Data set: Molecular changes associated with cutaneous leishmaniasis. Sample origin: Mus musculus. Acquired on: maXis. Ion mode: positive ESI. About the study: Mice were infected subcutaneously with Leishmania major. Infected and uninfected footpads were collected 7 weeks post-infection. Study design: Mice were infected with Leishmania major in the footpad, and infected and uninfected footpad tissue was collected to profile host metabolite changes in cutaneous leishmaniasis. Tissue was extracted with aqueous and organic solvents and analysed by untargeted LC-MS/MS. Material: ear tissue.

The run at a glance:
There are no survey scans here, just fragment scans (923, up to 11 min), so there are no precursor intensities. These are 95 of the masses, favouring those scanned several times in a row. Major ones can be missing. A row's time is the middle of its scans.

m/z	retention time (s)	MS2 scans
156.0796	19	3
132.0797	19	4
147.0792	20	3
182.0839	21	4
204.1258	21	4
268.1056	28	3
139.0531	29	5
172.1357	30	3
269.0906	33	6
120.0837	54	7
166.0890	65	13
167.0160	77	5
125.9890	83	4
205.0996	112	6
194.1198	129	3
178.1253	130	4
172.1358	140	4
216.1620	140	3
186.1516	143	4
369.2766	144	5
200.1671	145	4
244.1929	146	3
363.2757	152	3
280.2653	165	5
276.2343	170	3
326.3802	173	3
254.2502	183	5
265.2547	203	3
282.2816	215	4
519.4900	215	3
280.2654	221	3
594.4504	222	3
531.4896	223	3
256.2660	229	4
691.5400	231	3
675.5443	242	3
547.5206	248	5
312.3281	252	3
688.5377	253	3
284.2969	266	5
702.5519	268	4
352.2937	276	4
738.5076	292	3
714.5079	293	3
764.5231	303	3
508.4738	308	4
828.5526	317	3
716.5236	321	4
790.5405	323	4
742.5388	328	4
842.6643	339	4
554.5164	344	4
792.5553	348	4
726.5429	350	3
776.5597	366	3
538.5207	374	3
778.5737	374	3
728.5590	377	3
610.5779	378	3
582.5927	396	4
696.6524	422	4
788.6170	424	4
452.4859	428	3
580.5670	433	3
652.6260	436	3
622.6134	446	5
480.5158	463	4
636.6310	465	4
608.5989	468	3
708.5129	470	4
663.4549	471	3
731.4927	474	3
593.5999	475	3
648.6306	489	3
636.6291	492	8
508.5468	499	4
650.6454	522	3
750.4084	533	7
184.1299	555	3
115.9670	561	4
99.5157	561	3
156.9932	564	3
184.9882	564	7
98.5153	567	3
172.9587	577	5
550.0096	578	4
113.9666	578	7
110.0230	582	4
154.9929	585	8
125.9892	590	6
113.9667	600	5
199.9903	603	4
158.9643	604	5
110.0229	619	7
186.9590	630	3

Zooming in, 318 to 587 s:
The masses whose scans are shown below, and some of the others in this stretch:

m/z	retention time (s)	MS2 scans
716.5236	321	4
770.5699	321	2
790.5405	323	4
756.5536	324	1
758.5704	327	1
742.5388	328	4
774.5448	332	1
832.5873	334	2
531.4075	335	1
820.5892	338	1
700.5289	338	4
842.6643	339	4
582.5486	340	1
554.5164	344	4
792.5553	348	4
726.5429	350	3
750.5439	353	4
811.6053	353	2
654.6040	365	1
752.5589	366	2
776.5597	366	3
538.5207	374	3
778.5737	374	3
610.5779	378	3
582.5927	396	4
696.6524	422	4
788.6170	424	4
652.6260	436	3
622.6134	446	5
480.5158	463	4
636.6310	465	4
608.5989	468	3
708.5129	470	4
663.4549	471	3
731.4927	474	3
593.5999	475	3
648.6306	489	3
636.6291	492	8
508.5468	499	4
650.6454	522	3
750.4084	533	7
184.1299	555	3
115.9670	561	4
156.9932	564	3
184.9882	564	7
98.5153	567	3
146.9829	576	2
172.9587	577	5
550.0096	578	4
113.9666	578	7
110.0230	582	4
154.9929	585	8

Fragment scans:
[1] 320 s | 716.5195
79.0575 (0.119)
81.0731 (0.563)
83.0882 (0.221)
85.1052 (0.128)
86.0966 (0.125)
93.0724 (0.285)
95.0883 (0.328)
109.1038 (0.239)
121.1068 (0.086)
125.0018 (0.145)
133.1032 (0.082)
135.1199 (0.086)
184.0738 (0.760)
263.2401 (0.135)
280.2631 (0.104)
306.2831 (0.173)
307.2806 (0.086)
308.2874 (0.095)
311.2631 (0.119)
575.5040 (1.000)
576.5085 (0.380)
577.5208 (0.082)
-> The ion is C39H75NO8P+. Class: Glycerophospholipids.
Peak assignments:
577.5208 C37H69O4+
575.5040 C37H67O4+
311.2631 C22H33N+•
280.2631 C18H34NO+
184.0738 C5H15NO4P+
86.0966 C5H12N+

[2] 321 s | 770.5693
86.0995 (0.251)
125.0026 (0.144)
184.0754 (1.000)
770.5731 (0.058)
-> The ion is C43H81NO8P+. Class: Glycerophospholipids.
Peak assignments:
770.5731 C43H81NO8P+ (precursor)
184.0754 C12H10NO+

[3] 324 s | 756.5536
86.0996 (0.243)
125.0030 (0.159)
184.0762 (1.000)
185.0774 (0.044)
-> Lipid PC 34:3 (C42H78NO8P, [M+H]+); chains and positions are not fixed.
Peak assignments:
184.0762 C12H10NO+

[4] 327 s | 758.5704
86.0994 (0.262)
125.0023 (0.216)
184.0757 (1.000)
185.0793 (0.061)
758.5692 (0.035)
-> Lipid PC 34:2 (C42H80NO8P, [M+H]+); chains and positions are not fixed.
Peak assignments:
758.5692 C42H81NO8P+ (precursor)
184.0757 C12H10NO+

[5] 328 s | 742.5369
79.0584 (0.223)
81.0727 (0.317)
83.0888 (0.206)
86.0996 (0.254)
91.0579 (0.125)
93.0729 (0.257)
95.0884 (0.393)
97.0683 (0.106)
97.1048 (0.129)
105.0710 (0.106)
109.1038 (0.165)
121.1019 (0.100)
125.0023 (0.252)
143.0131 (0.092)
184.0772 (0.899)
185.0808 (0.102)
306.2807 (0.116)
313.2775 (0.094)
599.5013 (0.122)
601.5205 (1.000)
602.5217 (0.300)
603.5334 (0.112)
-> The ion is C41H77NO8P+. Class: Glycerophospholipids.
Peak assignments:
603.5334 C39H71O4+
601.5205 C39H69O4+
599.5013 C39H67O4+
306.2807 C20H36NO+
184.0772 C12H10NO+
121.1019 C9H13+
105.0710 C8H9+

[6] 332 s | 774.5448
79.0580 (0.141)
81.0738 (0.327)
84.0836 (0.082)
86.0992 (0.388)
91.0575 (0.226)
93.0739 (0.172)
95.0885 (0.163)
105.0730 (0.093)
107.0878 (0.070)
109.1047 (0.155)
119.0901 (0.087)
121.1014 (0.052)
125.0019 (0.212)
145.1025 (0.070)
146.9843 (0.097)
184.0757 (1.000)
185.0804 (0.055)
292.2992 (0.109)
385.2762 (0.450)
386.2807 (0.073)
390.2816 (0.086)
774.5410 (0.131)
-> The ion is C45H77NO7P+. Class: Glycerophospholipids.
Peak assignments:
774.5410 C45H77NO7P+ (precursor)
390.2816 C27H36NO+
385.2762 C25H37O3+
292.2992 C20H38N+
184.0757 C12H10NO+
146.9843 C4H4O4P+
145.1025 C11H13+
121.1014 C9H13+

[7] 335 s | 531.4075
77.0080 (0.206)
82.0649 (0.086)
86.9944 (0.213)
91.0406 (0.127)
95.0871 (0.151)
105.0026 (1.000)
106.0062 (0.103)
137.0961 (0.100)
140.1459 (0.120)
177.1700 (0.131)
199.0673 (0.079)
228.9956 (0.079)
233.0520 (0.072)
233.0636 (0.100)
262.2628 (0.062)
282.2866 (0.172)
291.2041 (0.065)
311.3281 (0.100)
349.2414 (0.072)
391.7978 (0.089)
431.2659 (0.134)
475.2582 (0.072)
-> Tentative composition C30H59O5S+. A better scan would help confirm this. Much of the strong signal is not assigned to this ion.

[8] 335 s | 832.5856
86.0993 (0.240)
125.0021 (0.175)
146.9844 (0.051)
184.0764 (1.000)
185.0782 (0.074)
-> Ion C48H83NO8P+, likely [M+H]+ of C48H82NO8P; structure open. Class: Glycerophospholipids.
Peak assignments:
184.0764 C12H10NO+
146.9844 C4H4O4P+

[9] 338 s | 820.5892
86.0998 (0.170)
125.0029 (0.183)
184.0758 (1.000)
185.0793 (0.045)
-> Ion C47H83NO8P+, likely [M+H]+ of C47H82NO8P; structure open. Class: Glycerophospholipids.
Peak assignments:
184.0758 C12H10NO+

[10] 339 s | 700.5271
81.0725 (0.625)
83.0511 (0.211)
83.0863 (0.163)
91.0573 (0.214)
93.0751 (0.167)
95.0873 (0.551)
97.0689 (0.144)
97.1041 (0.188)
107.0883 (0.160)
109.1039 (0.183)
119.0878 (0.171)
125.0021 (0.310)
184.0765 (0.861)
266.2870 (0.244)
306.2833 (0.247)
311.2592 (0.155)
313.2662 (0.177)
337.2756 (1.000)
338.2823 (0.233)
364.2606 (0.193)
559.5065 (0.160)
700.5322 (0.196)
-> The ion is C39H75NO7P+. Much of the strong signal is not assigned to this ion.

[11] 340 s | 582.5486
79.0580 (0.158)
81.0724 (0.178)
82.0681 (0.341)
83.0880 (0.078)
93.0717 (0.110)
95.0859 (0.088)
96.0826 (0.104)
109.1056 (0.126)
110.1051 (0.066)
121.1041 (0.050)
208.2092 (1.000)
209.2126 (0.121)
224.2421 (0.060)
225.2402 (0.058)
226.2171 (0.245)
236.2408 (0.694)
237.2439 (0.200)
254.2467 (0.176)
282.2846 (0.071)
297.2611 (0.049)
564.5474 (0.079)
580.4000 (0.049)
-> Tentative composition C36H72NO4+. Much of the strong signal is not assigned to this ion.

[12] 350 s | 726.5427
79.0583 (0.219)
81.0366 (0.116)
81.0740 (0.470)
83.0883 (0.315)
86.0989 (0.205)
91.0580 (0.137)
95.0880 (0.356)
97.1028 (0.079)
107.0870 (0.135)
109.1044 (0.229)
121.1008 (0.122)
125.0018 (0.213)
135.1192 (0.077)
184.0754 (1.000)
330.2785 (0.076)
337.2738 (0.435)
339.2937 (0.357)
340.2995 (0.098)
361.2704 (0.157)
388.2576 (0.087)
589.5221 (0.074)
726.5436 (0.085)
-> Tentative composition C41H77NO7P+. Class: Glycerophospholipids.
Peak assignments:
726.5436 C41H77NO7P+ (precursor)
589.5221 C38H69O4+
339.2937 C24H37N+•
337.2738 C21H37O3+
330.2785 C22H36NO+
184.0754 C12H10NO+
121.1008 C9H13+

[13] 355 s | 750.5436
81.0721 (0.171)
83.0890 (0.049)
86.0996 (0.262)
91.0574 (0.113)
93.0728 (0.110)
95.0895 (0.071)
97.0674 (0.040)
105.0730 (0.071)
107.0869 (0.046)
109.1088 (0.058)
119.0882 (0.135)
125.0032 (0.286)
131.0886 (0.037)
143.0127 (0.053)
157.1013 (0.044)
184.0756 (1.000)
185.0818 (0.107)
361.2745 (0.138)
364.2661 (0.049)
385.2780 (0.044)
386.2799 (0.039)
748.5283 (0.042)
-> Tentative composition C43H77NO7P+.
Peak assignments:
364.2661 C25H34NO+
361.2745 C23H37O3+
184.0756 C12H10NO+
157.1013 C12H13+
107.0869 C8H11+

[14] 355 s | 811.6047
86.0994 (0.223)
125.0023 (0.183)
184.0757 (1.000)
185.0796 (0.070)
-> Likely the lipid PC 38:4 (C46H84NO8P, [M+H]+). What was isolated is the M+1 isotope of that ion.

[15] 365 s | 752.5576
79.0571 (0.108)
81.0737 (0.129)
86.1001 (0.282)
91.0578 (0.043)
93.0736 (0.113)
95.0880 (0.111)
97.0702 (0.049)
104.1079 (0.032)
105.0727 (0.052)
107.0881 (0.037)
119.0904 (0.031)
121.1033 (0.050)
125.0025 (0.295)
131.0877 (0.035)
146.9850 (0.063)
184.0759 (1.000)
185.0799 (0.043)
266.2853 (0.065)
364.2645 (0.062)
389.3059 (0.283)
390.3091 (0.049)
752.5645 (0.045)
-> Tentative composition C43H79NO7P+.
Peak assignments:
752.5645 C43H79NO7P+ (precursor)
389.3059 C25H41O3+
364.2645 C25H34NO+
266.2853 C18H36N+
184.0759 C12H10NO+
146.9850 C4H4O4P+

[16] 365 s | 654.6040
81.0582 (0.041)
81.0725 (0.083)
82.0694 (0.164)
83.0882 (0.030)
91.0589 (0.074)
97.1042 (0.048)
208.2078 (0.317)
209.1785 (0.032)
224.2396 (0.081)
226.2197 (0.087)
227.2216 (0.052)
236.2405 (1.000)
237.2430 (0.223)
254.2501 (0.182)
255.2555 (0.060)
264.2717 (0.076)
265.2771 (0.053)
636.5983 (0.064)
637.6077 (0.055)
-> Tentative composition C40H80NO5+. Much of the strong signal is not assigned to this ion.

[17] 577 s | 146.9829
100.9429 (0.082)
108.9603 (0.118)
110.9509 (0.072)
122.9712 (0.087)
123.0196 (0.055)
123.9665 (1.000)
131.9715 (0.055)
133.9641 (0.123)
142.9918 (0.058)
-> Likely inorganic or metal-containing ion.

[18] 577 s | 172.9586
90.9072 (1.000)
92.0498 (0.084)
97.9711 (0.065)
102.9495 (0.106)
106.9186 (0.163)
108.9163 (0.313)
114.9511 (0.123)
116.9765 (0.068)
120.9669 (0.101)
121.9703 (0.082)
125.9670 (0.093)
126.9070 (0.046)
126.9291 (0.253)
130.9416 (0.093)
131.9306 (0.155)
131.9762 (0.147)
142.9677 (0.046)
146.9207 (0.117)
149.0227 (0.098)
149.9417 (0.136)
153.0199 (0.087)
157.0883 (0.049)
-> Likely inorganic or metal-containing ion. A better scan would help confirm this.

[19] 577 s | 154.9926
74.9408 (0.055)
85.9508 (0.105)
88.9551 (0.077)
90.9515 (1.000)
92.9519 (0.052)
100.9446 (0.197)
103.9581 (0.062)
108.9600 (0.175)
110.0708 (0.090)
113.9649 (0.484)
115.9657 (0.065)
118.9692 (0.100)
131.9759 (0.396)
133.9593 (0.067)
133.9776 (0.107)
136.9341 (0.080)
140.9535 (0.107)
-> Likely inorganic or metal-containing ion. A better scan would help confirm this.

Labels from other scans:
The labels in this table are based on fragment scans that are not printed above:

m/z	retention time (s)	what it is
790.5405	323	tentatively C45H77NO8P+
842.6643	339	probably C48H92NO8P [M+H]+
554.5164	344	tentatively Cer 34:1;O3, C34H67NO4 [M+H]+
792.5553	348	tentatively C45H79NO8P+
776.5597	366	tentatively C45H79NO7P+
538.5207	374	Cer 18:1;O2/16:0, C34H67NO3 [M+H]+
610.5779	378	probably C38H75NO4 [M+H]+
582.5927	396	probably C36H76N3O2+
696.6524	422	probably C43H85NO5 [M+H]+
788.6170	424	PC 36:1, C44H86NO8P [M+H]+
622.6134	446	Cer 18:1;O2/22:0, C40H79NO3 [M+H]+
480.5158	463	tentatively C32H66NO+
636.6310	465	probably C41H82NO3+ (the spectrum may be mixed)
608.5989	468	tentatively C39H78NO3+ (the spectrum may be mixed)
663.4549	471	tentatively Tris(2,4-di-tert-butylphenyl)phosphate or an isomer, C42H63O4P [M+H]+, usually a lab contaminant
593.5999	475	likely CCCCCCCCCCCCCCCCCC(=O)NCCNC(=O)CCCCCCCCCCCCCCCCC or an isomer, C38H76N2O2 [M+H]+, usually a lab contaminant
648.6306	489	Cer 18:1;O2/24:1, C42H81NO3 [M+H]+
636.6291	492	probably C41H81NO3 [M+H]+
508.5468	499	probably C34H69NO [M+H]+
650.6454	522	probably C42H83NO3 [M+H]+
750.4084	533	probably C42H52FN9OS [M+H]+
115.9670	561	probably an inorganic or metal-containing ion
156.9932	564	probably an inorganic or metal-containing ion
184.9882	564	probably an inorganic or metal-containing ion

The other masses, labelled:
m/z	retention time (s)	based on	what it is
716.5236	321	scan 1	C39H75NO8P+
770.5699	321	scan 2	C43H81NO8P+
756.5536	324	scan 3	PC 34:3, C42H78NO8P [M+H]+
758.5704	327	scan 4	PC 34:2, C42H80NO8P [M+H]+
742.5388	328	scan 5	C41H77NO8P+
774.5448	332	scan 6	C45H77NO7P+
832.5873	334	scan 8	probably C48H82NO8P [M+H]+
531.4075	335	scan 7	tentatively C30H59O5S+ (the spectrum may be mixed)
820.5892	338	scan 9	probably C47H82NO8P [M+H]+
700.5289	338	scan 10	probably C39H75NO7P+ (the spectrum may be mixed)
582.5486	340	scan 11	tentatively C36H72NO4+ (the spectrum may be mixed)
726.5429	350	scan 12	tentatively C41H77NO7P+
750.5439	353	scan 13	tentatively C43H77NO7P+
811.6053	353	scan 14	perhaps an isotope peak of C46H85NO8P+
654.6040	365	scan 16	tentatively C40H80NO5+ (the spectrum may be mixed)
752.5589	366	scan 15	tentatively C43H79NO7P+
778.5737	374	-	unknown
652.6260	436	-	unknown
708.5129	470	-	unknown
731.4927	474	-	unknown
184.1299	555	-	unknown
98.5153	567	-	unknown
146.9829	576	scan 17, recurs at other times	probably an inorganic or metal-containing ion (perhaps background, or a peak's tail)
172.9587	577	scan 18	probably an inorganic or metal-containing ion
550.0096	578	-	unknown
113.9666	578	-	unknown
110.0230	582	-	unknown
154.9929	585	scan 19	probably an inorganic or metal-containing ion